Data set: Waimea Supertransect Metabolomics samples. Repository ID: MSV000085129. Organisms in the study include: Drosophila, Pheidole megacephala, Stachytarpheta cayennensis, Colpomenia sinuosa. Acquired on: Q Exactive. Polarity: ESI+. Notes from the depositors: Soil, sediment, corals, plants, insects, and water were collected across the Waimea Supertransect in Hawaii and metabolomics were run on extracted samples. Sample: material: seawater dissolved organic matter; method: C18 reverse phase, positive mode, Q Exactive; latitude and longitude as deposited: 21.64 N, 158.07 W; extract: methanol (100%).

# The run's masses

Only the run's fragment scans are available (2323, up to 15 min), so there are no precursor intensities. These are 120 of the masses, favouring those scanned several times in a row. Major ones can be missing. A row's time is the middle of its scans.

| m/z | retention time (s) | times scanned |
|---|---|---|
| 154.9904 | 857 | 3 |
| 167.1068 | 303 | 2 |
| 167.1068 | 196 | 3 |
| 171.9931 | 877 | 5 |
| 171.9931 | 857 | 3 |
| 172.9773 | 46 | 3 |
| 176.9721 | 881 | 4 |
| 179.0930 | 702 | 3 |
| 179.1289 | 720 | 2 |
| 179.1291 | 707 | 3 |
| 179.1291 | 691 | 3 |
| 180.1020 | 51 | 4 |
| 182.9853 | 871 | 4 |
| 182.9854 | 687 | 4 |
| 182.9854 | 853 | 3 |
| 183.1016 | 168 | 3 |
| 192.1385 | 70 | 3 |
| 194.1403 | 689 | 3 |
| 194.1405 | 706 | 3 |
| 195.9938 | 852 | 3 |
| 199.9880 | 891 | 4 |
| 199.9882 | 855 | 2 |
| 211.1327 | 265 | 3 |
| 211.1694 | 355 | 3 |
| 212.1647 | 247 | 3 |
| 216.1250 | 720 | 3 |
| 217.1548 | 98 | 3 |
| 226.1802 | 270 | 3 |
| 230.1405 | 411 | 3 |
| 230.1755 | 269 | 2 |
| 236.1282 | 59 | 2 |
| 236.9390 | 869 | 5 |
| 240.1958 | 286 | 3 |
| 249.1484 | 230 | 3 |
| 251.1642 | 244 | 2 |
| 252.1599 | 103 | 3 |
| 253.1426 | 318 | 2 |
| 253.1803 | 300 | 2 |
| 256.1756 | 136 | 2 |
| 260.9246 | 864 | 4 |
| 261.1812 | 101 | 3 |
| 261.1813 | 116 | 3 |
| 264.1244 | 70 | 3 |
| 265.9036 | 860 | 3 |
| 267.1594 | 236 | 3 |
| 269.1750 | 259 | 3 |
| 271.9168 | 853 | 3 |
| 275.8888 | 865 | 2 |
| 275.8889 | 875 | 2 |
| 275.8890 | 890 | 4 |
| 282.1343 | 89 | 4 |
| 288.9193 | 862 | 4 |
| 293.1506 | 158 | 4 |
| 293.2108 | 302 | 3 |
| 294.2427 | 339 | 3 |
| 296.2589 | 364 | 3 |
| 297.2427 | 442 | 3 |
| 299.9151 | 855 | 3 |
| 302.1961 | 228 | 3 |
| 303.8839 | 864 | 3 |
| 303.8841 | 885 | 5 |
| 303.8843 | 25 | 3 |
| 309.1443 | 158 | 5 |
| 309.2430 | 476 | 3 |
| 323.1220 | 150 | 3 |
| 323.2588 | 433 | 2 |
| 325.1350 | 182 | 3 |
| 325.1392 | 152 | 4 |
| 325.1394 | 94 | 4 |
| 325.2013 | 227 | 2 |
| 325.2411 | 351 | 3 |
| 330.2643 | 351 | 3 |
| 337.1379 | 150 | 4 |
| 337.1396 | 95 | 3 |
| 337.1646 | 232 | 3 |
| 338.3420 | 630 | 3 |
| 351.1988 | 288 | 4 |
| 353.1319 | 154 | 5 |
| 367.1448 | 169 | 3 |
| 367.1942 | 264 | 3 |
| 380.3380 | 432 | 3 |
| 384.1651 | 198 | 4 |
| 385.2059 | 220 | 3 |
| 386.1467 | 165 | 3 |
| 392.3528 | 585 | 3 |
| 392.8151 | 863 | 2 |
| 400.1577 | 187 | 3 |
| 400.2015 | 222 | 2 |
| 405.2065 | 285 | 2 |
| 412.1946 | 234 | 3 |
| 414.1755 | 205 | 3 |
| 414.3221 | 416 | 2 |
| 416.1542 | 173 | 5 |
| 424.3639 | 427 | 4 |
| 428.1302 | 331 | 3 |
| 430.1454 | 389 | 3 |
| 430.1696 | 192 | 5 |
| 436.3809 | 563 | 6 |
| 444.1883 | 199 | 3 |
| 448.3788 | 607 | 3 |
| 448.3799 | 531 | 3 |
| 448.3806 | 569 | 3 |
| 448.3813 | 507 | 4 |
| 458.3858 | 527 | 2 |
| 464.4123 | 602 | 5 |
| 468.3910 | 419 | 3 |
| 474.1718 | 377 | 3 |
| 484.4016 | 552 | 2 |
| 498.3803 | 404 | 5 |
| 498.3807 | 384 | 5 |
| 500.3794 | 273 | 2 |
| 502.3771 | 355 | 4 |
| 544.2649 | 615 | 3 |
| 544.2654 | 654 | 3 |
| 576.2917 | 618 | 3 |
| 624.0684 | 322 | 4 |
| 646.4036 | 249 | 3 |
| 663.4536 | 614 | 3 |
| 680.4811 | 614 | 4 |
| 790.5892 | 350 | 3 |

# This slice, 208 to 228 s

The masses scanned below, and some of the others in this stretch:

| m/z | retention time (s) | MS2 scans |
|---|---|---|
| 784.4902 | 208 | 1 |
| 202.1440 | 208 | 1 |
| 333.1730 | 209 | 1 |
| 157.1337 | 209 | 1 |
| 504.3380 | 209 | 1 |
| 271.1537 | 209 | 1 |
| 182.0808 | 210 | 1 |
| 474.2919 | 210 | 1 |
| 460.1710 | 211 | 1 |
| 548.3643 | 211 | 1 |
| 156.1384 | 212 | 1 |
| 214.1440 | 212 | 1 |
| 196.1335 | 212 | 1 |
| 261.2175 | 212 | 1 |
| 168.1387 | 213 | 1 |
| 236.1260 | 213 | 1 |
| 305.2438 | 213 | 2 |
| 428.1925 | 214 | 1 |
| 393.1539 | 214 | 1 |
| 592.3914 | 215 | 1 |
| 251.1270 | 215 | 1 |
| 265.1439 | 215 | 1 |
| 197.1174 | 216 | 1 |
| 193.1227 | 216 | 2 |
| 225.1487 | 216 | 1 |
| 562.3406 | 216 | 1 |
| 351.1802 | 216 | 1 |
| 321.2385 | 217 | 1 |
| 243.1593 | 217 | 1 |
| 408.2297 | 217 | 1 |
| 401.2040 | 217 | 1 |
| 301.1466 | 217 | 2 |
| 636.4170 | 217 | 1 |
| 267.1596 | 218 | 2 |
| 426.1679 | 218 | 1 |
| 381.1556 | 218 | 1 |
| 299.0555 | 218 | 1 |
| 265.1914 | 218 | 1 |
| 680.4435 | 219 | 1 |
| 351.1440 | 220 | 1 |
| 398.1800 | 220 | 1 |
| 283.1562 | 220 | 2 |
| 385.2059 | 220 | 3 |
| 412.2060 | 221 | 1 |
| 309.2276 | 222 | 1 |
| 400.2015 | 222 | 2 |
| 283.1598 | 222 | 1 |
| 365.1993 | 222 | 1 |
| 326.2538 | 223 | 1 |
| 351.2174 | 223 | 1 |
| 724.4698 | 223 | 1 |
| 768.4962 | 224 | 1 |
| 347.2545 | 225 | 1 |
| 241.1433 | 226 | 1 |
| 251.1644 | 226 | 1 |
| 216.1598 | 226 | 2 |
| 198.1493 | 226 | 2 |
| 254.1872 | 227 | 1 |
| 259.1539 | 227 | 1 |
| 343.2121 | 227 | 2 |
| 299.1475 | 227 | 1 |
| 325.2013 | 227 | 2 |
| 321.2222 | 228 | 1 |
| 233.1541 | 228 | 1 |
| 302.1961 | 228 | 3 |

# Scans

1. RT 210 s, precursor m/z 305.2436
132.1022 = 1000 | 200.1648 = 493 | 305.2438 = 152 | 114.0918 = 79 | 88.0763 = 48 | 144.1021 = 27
C15H33N2O4+; most likely C15H32N2O4 as [M+H]+. No structure assigned. Class: Carboxylic acids and derivatives.
Peak assignments: m/z 88.0763 C4H10NO+; m/z 114.0918 C6H12NO+; m/z 132.1022 C6H14NO2+; m/z 200.1648 C11H22NO2+; m/z 305.2438 C15H33N2O4+ precursor

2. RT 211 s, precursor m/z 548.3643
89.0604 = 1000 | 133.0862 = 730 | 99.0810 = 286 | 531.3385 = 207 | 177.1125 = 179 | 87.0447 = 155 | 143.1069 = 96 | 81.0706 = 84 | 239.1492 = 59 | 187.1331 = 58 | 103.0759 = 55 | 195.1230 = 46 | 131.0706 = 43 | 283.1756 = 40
C24H54NO12+; most likely C24H50O12 as [M+NH4]+. No structure assigned.
Peak assignments: m/z 81.0706 C6H9+; m/z 87.0447 C4H7O2+; m/z 89.0604 C4H9O2+; m/z 99.0810 C6H11O+; m/z 103.0759 C5H11O2+; m/z 131.0706 C6H11O3+; m/z 133.0862 C6H13O3+; m/z 143.1069 C8H15O2+; m/z 177.1125 C8H17O4+; m/z 187.1331 C10H19O3+; m/z 195.1230 C8H19O5+; m/z 239.1492 C10H23O6+; m/z 283.1756 C12H27O7+; m/z 531.3385 C24H51O12+

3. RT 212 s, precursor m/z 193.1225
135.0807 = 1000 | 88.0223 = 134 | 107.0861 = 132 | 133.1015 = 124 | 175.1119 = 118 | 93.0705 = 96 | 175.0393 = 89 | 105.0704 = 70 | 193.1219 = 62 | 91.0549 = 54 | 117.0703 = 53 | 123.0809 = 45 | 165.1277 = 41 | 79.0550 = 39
Composition C12H17O2+; not identified further.
Peak assignments: m/z 91.0549 C7H7+; m/z 93.0705 C7H9+; m/z 105.0704 C8H9+; m/z 107.0861 C8H11+; m/z 117.0703 C9H9+; m/z 123.0809 C8H11O+; m/z 133.1015 C10H13+; m/z 135.0807 C9H11O+; m/z 165.1277 C11H17O+; m/z 175.1119 C12H15O+; m/z 193.1219 C12H17O2+ precursor

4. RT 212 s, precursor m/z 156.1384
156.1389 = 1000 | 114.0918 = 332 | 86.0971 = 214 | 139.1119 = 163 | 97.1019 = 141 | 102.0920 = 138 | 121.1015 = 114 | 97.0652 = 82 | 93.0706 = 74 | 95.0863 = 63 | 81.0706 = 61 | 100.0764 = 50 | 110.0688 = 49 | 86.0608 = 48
Composition C9H18NO+; not identified further.
Peak assignments: m/z 81.0706 C6H9+; m/z 86.0608 C4H8NO+; m/z 86.0971 C5H12N+; m/z 93.0706 C7H9+; m/z 95.0863 C7H11+; m/z 97.0652 C6H9O+; m/z 97.1019 C7H13+; m/z 100.0764 C5H10NO+; m/z 102.0920 C5H12NO+; m/z 114.0918 C6H12NO+; m/z 121.1015 C9H13+; m/z 139.1119 C9H15O+; m/z 156.1389 C9H18NO+ precursor

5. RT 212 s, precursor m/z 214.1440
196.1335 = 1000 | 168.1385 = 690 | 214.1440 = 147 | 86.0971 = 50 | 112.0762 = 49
C11H20NO3+; most likely C11H19NO3 as [M+H]+. No structure assigned.
Structure candidates for C11H19NO3 [M+H]+, most likely first: 0.10 CNC(=O)C1CCC(C)(C(=O)O)C1(C)C; 0.04 CNC(=O)C1(C)CCC(C(=O)O)C1(C)C; 0.86 other
Peak assignments: m/z 86.0971 C5H12N+; m/z 112.0762 C6H10NO+; m/z 168.1385 C10H18NO+; m/z 196.1335 C11H18NO2+; m/z 214.1440 C11H20NO3+ precursor

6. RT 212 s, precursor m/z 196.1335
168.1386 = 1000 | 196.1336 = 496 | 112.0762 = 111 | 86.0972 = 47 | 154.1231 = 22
Appears at about the same time as scan 5, and the two masses fit one molecule, C11H19NO3, as [M+H]+ there and [M+H-H2O]+ here. The ion is then C11H18NO2+.
Peak assignments: m/z 86.0972 C5H12N+; m/z 112.0762 C6H10NO+; m/z 168.1386 C10H18NO+; m/z 196.1336 C11H18NO2+ precursor

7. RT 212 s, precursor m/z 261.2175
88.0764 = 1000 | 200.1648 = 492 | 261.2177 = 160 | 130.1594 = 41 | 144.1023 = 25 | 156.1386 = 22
Ion formula probably C13H29N2O3+.
Peak assignments: m/z 88.0764 C4H10NO+; m/z 130.1594 C8H20N+; m/z 200.1648 C11H22NO2+; m/z 261.2177 C13H29N2O3+ precursor

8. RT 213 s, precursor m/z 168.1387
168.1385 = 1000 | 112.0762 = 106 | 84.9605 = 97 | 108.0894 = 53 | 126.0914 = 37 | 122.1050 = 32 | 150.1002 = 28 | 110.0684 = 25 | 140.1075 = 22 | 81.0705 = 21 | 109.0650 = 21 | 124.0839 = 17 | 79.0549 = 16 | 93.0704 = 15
Composition C10H18NO+; not identified further. May be an in-source fragment.

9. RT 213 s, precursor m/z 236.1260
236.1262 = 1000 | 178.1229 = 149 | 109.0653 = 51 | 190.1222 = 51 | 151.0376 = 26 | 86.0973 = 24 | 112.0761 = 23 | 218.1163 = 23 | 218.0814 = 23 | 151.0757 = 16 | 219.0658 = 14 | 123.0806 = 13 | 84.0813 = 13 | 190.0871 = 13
Elutes with scan 5, and the two masses fit one molecule, C11H19NO3, as [M+H]+ there and [M+Na]+ here. The ion is then C11H19NNaO3+.
Peak assignments: m/z 84.0813 C5H10N+; m/z 86.0973 C5H12N+; m/z 109.0653 C7H9O+; m/z 112.0761 C6H10NO+; m/z 123.0806 C8H11O+; m/z 151.0376 C6H8NaO3+; m/z 151.0757 C9H11O2+; m/z 178.1229 C11H16NO+; m/z 218.1163 C11H17NNaO2+; m/z 236.1262 C11H19NNaO3+ precursor

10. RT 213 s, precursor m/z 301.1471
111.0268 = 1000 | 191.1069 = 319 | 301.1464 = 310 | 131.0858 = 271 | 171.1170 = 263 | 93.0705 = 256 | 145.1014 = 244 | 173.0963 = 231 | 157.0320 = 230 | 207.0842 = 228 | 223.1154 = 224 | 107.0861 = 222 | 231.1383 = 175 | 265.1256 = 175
Formula only (level 4): ion C15H25O4S+; adduct uncertain.
Peak assignments: m/z 93.0705 C7H9+; m/z 107.0861 C8H11+; m/z 111.0268 C6H7S+; m/z 131.0858 C10H11+; m/z 145.1014 C11H13+; m/z 157.0320 C7H9O2S+; m/z 171.1170 C13H15+; m/z 173.0963 C12H13O+; m/z 191.1069 C12H15O2+; m/z 207.0842 C12H15OS+; m/z 223.1154 C13H19OS+; m/z 231.1383 C15H19O2+; m/z 301.1464 C15H25O4S+ precursor

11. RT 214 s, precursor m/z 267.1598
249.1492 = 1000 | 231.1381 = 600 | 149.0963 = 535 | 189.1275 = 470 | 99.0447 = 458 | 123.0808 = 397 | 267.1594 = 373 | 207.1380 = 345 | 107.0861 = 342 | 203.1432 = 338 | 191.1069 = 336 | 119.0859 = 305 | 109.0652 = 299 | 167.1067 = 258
Composition C15H23O4+; not identified further.
Peak assignments: m/z 99.0447 C5H7O2+; m/z 107.0861 C8H11+; m/z 109.0652 C7H9O+; m/z 119.0859 C9H11+; m/z 123.0808 C8H11O+; m/z 149.0963 C10H13O+; m/z 167.1067 C10H15O2+; m/z 189.1275 C13H17O+; m/z 191.1069 C12H15O2+; m/z 203.1432 C14H19O+; m/z 207.1380 C13H19O2+; m/z 231.1381 C15H19O2+; m/z 249.1492 C15H21O3+; m/z 267.1594 C15H23O4+ precursor

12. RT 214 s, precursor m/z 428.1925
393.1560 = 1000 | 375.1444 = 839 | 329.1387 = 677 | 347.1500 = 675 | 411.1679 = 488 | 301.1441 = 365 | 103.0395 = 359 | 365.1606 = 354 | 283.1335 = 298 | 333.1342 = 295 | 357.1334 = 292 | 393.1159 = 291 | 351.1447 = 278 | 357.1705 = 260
C20H30NO9+; most likely C20H26O9 as [M+NH4]+. No structure assigned.
Peak assignments: m/z 103.0395 C4H7O3+; m/z 283.1335 C18H19O3+; m/z 301.1441 C18H21O4+; m/z 329.1387 C19H21O5+; m/z 333.1342 C18H21O6+; m/z 347.1500 C19H23O6+; m/z 351.1447 C18H23O7+; m/z 365.1606 C19H25O7+; m/z 375.1444 C20H23O7+; m/z 393.1560 C20H25O8+; m/z 411.1679 C20H27O9+

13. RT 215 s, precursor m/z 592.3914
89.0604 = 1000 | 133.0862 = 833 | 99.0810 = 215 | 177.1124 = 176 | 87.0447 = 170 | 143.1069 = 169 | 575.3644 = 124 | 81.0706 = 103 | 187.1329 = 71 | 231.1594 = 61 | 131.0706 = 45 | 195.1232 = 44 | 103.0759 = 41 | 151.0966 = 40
Level 3: related to the [M+NH4]+ ion of dodecaethylene glycol, OCCOCCOCCOCCOCCOCCOCCOCCOCCOCCOCCOCCO, with +C2H4 (+28.0313 Da). Formula C26H54O13, [M+NH4]+. The scaffold is a hypothesis.
Peak assignments: m/z 87.0447 C4H7O2+; m/z 89.0604 C4H9O2+; m/z 131.0706 C6H11O3+; m/z 133.0862 C6H13O3+; m/z 177.1124 C8H17O4+; m/z 575.3644 C26H55O13+

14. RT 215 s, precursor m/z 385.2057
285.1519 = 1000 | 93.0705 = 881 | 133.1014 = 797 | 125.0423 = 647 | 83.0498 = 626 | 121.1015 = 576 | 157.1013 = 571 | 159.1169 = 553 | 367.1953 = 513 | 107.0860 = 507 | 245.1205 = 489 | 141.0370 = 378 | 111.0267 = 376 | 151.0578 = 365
Tentative formulas, best first: C21H29N4OS+, score 0.85. Top candidate: [M+H]+ of C21H28N4OS. If C21H29N4OS+: assigned product ions: 367.1953 C21H27N4S+, 159.1169 C12H15+, 157.1013 C12H13+, 151.0578 C9H11S+, 141.0370 C7H9OS+, 133.1014 C10H13+, 125.0423 C7H9S+, 121.1015 C9H13+, 111.0267 C6H7S+, 107.0860 C8H11+, 93.0705 C7H9+, 83.0498 C5H7O+. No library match.

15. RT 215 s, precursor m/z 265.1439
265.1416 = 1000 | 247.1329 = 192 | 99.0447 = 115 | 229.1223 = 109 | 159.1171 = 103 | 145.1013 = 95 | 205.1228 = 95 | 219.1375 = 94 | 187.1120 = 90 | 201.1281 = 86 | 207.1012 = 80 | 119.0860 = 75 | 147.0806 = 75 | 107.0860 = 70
Mass differences fit C2H4O2 to 205.1228, CH2O2 + H2O to 201.1281, C6H10O4 to 119.0860. Small ions: 159.1171 C12H15+, 145.1013 C11H13+, 119.0860 C9H11+, 107.0860 C8H11+, 99.0447 C5H7O2+. No confident formula. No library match.

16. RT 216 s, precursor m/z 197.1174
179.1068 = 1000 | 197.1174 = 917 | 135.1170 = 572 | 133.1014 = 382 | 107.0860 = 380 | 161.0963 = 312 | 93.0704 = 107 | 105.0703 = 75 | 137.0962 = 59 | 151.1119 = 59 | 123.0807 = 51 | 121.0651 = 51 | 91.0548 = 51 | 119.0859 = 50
Putatively Loliolide (C11H16O3, [M+H]+): CC1(C)CC(O)CC2(C)OC(=O)C=C12.
Peak assignments: m/z 91.0548 C7H7+; m/z 93.0704 C7H9+; m/z 105.0703 C8H9+; m/z 107.0860 C8H11+; m/z 119.0859 C9H11+; m/z 121.0651 C8H9O+; m/z 123.0807 C8H11O+; m/z 133.1014 C10H13+; m/z 135.1170 C10H15+; m/z 137.0962 C9H13O+; m/z 151.1119 C10H15O+; m/z 161.0963 C11H13O+; m/z 179.1068 C11H15O2+; m/z 197.1174 C11H17O3+ precursor

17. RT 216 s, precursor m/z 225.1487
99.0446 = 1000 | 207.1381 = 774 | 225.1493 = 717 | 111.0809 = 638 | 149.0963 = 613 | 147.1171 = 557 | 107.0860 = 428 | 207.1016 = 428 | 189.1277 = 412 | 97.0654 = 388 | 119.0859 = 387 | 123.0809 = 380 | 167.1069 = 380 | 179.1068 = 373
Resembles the [M+H]+ spectrum of 7-methylidene-10-oxo-4-propan-2-ylundec-5-enoic acid (C=C(C=CC(CCC(=O)O)C(C)C)CCC(C)=O, m/z 253.1798); the precursor differs by -C2H4. Likely C13H20O3, observed as [M+H]+. The scaffold is a hypothesis.
Peak assignments: m/z 97.0654 C6H9O+; m/z 99.0446 C5H7O2+; m/z 107.0860 C8H11+; m/z 111.0809 C7H11O+; m/z 119.0859 C9H11+; m/z 123.0809 C8H11O+; m/z 147.1171 C11H15+; m/z 149.0963 C10H13O+; m/z 167.1069 C10H15O2+; m/z 179.1068 C11H15O2+; m/z 189.1277 C13H17O+; m/z 207.1381 C13H19O2+; m/z 225.1493 C13H21O3+ precursor

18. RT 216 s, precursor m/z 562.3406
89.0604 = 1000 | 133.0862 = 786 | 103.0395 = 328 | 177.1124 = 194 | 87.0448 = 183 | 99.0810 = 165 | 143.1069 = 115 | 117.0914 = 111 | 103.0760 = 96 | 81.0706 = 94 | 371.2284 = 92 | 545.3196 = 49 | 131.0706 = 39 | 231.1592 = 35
C24H52NO13+; most likely C24H48O13 as [M+NH4]+. No structure assigned.
Peak assignments: m/z 81.0706 C6H9+; m/z 87.0448 C4H7O2+; m/z 89.0604 C4H9O2+; m/z 99.0810 C6H11O+; m/z 103.0395 C4H7O3+; m/z 103.0760 C5H11O2+; m/z 117.0914 C6H13O2+; m/z 133.0862 C6H13O3+; m/z 143.1069 C8H15O2+; m/z 177.1124 C8H17O4+; m/z 371.2284 C16H35O9+; m/z 545.3196 C24H49O13+

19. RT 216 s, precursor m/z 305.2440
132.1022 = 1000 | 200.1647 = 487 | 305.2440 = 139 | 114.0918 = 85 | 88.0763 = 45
C15H33N2O4+; most likely C15H32N2O4 as [M+H]+. No structure assigned.
Peak assignments: m/z 88.0763 C4H10NO+; m/z 114.0918 C6H12NO+; m/z 132.1022 C6H14NO2+; m/z 200.1647 C11H22NO2+; m/z 305.2440 C15H33N2O4+ precursor

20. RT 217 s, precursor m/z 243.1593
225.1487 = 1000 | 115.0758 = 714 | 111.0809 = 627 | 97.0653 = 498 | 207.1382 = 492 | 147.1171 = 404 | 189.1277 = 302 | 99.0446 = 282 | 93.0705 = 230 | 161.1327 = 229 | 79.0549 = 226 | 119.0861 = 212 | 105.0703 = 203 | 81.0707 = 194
Ion C13H23O4+; neutral C13H22O4, RDBE 3; structure open.
Peak assignments: m/z 79.0549 C6H7+; m/z 81.0707 C6H9+; m/z 93.0705 C7H9+; m/z 97.0653 C6H9O+; m/z 99.0446 C5H7O2+; m/z 105.0703 C8H9+; m/z 111.0809 C7H11O+; m/z 115.0758 C6H11O2+; m/z 119.0861 C9H11+; m/z 147.1171 C11H15+; m/z 161.1327 C12H17+; m/z 189.1277 C13H17O+; m/z 207.1382 C13H19O2+; m/z 225.1487 C13H21O3+

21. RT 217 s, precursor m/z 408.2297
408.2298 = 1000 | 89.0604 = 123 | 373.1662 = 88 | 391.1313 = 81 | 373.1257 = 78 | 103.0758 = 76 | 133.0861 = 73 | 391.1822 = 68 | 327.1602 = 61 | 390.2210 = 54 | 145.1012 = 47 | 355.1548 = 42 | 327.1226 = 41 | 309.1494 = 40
Mass differences fit H2O to 390.2210. Small ions: 145.1012 C11H13+, 103.0758 C5H11O2+, 89.0604 C4H9O2+. Possible markers: 89.0604 (polyethylene glycol unit). No confident formula. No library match.

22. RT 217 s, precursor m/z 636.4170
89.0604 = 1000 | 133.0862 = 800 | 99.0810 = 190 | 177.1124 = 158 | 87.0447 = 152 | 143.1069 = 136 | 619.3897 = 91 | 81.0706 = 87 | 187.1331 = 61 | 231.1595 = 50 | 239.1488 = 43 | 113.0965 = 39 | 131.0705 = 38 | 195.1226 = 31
C28H62NO14+; most likely C28H58O14 as [M+NH4]+. No structure assigned.
Peak assignments: m/z 81.0706 C6H9+; m/z 87.0447 C4H7O2+; m/z 89.0604 C4H9O2+; m/z 99.0810 C6H11O+; m/z 133.0862 C6H13O3+; m/z 143.1069 C8H15O2+; m/z 177.1124 C8H17O4+; m/z 187.1331 C10H19O3+; m/z 231.1595 C12H23O4+

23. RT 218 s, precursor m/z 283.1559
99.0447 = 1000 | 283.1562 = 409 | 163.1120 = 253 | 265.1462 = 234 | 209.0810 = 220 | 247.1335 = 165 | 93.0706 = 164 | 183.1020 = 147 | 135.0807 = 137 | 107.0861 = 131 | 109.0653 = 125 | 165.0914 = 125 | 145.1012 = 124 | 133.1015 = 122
Composition C15H23O5+; not identified further.
Structure candidates for C15H22O5 [M+H]+, most likely first: 0.12 2,5,8,11,14-Pentadecanepentone, CC(=O)CCC(=O)CCC(=O)CCC(=O)CCC(C)=O; 0.07 4,4-bis(2-oxopropyl)nonane-2,5,8-trione, CC(=O)CCC(=O)C(CC(C)=O)(CC(C)=O)CC(C)=O; 0.81 other
Peak assignments: m/z 93.0706 C7H9+; m/z 99.0447 C5H7O2+; m/z 107.0861 C8H11+; m/z 109.0653 C7H9O+; m/z 133.1015 C10H13+; m/z 135.0807 C9H11O+; m/z 145.1012 C11H13+; m/z 163.1120 C11H15O+; m/z 165.0914 C10H13O2+; m/z 183.1020 C10H15O3+; m/z 209.0810 C11H13O4+; m/z 247.1335 C15H19O3+; m/z 283.1562 C15H23O5+ precursor

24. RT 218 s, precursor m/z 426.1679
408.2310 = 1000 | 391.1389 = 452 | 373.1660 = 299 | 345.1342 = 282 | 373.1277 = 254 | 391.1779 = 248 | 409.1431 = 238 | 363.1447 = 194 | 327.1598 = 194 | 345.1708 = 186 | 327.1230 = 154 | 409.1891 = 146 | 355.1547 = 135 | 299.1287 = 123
Ion formula probably C21H29ClNO6+.

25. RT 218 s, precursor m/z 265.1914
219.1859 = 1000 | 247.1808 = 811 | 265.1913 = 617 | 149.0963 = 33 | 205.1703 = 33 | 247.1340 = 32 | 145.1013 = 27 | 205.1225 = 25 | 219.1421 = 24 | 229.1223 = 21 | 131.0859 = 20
Composition C15H25N2O2+; not identified further.
Peak assignments: m/z 219.1859 C14H23N2+; m/z 247.1808 C15H23N2O+; m/z 265.1913 C15H25N2O2+ precursor

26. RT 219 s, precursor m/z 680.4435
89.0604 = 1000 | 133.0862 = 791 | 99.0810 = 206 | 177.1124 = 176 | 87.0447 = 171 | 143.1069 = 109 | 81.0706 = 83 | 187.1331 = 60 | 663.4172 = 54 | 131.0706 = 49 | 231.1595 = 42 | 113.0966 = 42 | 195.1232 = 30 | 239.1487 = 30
Tentatively OCCOCCOCCOCCOCCOCCOCCCCOCCOCCOCCOCCOCCOCCOCCO or a related isomer (C30H62O15, [M+NH4]+).
Peak assignments: m/z 81.0706 C6H9+; m/z 87.0447 C4H7O2+; m/z 89.0604 C4H9O2+; m/z 99.0810 C6H11O+; m/z 113.0966 C7H13O+; m/z 131.0706 C6H11O3+; m/z 133.0862 C6H13O3+; m/z 143.1069 C8H15O2+; m/z 177.1124 C8H17O4+; m/z 187.1331 C10H19O3+; m/z 231.1595 C12H23O4+; m/z 663.4172 C30H63O15+

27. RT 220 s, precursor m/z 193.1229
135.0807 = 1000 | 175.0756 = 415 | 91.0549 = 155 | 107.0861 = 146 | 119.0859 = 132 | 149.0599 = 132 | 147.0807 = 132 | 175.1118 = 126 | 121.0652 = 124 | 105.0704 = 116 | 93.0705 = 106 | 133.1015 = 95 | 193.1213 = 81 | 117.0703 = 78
Composition C12H17O2+; not identified further.
Peak assignments: m/z 91.0549 C7H7+; m/z 93.0705 C7H9+; m/z 105.0704 C8H9+; m/z 107.0861 C8H11+; m/z 117.0703 C9H9+; m/z 119.0859 C9H11+; m/z 121.0652 C8H9O+; m/z 133.1015 C10H13+; m/z 135.0807 C9H11O+; m/z 147.0807 C10H11O+; m/z 149.0599 C9H9O2+; m/z 175.1118 C12H15O+; m/z 193.1213 C12H17O2+ precursor

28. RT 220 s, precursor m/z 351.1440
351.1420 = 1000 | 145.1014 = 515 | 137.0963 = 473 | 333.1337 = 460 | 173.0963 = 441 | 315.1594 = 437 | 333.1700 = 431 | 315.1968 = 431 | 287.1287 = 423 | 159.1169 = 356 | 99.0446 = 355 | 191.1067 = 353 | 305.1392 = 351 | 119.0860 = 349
C18H23O7+; most likely C18H22O7 as [M+H]+. No structure assigned.
Structure candidates for C18H22O7 [M+H]+, most likely first: 0.06 CC1C(=O)OC2CC34C5CC(C(C)(C)C)C3C(=O)OC4(C(=O)O5)C21O; 0.05 CC(C)C1OC(=O)C2=C1C(O)C1OC(=O)C3(C)C(O)C4OC4C2(C)C13; 0.89 other
Peak assignments: m/z 99.0446 C5H7O2+; m/z 119.0860 C9H11+; m/z 137.0963 C9H13O+; m/z 145.1014 C11H13+; m/z 159.1169 C12H15+; m/z 173.0963 C12H13O+; m/z 191.1067 C12H15O2+; m/z 287.1287 C17H19O4+; m/z 305.1392 C17H21O5+; m/z 333.1337 C18H21O6+; m/z 351.1420 C18H23O7+ precursor

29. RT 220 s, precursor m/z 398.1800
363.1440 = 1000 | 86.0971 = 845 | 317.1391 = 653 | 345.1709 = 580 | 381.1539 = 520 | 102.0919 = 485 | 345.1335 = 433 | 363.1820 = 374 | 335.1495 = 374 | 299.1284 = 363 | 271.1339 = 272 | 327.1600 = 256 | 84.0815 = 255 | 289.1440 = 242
Composition C19H28NO8+; not identified further.
Peak assignments: m/z 271.1339 C17H19O3+; m/z 289.1440 C17H21O4+; m/z 299.1284 C18H19O4+; m/z 317.1391 C18H21O5+; m/z 335.1495 C18H23O6+; m/z 345.1335 C19H21O6+; m/z 363.1440 C19H23O7+

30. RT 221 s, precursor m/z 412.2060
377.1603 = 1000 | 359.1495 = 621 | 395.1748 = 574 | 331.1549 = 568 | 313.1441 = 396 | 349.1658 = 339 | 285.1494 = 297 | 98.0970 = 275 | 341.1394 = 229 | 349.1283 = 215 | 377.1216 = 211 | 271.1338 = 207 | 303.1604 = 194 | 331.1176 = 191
Small ions: 98.0970 C6H12N+. No confident formula. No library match.

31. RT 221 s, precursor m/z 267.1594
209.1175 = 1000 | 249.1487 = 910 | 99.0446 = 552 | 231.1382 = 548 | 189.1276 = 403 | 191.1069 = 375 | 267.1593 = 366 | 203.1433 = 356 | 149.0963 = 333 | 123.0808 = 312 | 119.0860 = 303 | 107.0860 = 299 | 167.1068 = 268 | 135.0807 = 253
Composition C15H23O4+; not identified further.
Peak assignments: m/z 99.0446 C5H7O2+; m/z 107.0860 C8H11+; m/z 119.0860 C9H11+; m/z 123.0808 C8H11O+; m/z 135.0807 C9H11O+; m/z 149.0963 C10H13O+; m/z 167.1068 C10H15O2+; m/z 189.1276 C13H17O+; m/z 191.1069 C12H15O2+; m/z 203.1433 C14H19O+; m/z 209.1175 C12H17O3+; m/z 231.1382 C15H19O2+; m/z 249.1487 C15H21O3+; m/z 267.1593 C15H23O4+ precursor

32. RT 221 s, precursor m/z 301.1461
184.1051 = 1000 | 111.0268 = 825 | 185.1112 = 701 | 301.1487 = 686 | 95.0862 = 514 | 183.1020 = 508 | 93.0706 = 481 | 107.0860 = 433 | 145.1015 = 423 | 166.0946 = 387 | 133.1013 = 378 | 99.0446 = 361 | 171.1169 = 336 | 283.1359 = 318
Mass differences fit H2O to 283.1359. Small ions: 145.1015 C11H13+, 133.1013 C10H13+, 107.0860 C8H11+, 99.0446 C5H7O2+, 95.0862 C7H11+, 93.0706 C7H9+. No confident formula. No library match.

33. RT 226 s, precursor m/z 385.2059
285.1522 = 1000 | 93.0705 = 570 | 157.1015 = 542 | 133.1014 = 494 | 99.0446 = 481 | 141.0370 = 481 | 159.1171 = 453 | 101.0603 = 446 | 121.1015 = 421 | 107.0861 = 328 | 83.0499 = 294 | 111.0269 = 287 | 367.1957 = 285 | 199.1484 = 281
Mass differences fit H2O to 367.1957. Small ions: 159.1171 C12H15+, 157.1015 C12H13+, 133.1014 C10H13+, 121.1015 C9H13+, 107.0861 C8H11+, 101.0603 C5H9O2+, 99.0446 C5H7O2+, 93.0705 C7H9+, 83.0499 C5H7O+. Tentative formulas, best first: C20H33O5S+, score 0.28. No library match.

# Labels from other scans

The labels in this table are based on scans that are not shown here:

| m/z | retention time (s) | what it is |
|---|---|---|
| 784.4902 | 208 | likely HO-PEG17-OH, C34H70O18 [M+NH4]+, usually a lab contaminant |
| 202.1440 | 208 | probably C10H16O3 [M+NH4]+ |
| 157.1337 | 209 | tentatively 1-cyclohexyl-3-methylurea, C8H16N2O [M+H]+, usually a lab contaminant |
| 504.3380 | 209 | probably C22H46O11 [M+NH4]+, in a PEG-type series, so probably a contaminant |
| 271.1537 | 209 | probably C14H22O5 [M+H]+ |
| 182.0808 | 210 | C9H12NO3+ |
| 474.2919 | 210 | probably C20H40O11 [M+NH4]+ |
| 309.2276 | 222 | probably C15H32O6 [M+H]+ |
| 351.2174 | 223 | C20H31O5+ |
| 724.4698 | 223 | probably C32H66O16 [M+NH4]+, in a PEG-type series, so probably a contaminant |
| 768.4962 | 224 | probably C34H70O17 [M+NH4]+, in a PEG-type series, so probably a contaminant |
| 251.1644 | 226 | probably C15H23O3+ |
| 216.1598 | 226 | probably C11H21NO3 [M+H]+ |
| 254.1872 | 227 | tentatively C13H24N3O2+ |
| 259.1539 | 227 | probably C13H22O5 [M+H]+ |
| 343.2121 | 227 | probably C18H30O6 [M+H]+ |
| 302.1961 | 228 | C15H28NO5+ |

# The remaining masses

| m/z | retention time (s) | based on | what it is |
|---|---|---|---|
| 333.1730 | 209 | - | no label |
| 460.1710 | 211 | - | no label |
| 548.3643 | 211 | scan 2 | probably C24H50O12 [M+NH4]+, in a PEG-type series, so probably a contaminant |
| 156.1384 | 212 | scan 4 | C9H18NO+ |
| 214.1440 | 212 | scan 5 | probably C11H19NO3 [M+H]+ |
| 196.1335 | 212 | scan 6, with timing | probably [M+H-H2O]+ of the molecule that gives 214.1440 (C11H19NO3) |
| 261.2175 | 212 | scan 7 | tentatively C13H29N2O3+ |
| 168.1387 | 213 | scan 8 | probably C10H18NO+ |
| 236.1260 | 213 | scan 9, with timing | probably [M+Na]+ of the molecule that gives 214.1440 (C11H19NO3) |
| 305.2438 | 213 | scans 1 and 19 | probably C15H32N2O4 [M+H]+ |
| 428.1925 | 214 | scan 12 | probably C20H26O9 [M+NH4]+ |
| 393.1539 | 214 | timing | probably [M+H-H2O]+ of the molecule that gives 428.1925 (C20H26O9) |
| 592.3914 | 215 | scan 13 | probably C26H54O13 [M+NH4]+, in a PEG-type series, so probably a contaminant |
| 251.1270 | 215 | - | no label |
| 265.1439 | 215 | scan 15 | no label |
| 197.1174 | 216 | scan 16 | putatively Loliolide, C11H16O3 [M+H]+ |
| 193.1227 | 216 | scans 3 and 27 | C12H17O2+ |
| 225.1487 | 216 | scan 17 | probably C13H20O3 [M+H]+ |
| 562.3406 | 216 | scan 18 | probably C24H48O13 [M+NH4]+ |
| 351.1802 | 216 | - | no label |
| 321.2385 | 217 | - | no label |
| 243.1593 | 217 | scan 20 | C13H23O4+ |
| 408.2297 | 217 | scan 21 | no label |
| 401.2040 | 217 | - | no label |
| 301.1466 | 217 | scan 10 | C15H25O4S+ |
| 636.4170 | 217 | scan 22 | probably C28H58O14 [M+NH4]+, in a PEG-type series, so probably a contaminant |
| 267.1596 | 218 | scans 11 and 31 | C15H23O4+ |
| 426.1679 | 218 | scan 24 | tentatively C21H29ClNO6+ |
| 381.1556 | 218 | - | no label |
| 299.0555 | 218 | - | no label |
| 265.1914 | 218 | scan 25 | C15H25N2O2+ |
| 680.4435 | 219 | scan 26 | tentatively OCCOCCOCCOCCOCCOCCOCCCCOCCOCCOCCOCCOCCOCCOCCO or an isomer, C30H62O15 [M+NH4]+, usually a lab contaminant |
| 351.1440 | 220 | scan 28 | probably C18H22O7 [M+H]+ |
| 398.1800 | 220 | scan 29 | C19H28NO8+ |
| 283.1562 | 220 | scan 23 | C15H23O5+ |
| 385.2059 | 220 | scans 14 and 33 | no label |
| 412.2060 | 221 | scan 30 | no label |
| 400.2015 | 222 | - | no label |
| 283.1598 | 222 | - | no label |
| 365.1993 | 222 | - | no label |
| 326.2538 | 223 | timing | probably [M+NH4]+ of the molecule that gives 309.2276 (C15H32O6) |
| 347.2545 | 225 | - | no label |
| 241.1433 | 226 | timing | probably [M+H-H2O]+ of the molecule that gives 259.1539 (C13H22O5) |
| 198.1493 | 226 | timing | probably [M+H-H2O]+ of the molecule that gives 216.1598 (C11H21NO3) |
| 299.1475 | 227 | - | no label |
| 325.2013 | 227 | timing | probably [M+H-H2O]+ of the molecule that gives 343.2121 (C18H30O6) |
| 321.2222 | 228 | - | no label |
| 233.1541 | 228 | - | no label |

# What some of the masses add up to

- At 212 s, 3 masses probably come from one molecule, C11H19NO3: 214.1440 [M+H]+, 236.1260 [M+Na]+ and 196.1335 [M+H-H2O]+.
- At 214 s, 2 masses probably come from one molecule, C20H26O9: 428.1925 [M+NH4]+ and 393.1539 [M+H-H2O]+.
- At 222 s, 2 masses probably come from one molecule, C15H32O6: 309.2276 [M+H]+ and 326.2538 [M+NH4]+.
- At 226 s, 2 masses probably come from one molecule, C11H21NO3: 216.1598 [M+H]+ and 198.1493 [M+H-H2O]+.
- At 227 s, 2 masses probably come from one molecule, C13H22O5: 259.1539 [M+H]+ and 241.1433 [M+H-H2O]+.
- At 227 s, 2 masses probably come from one molecule, C18H30O6: 343.2121 [M+H]+ and 325.2013 [M+H-H2O]+.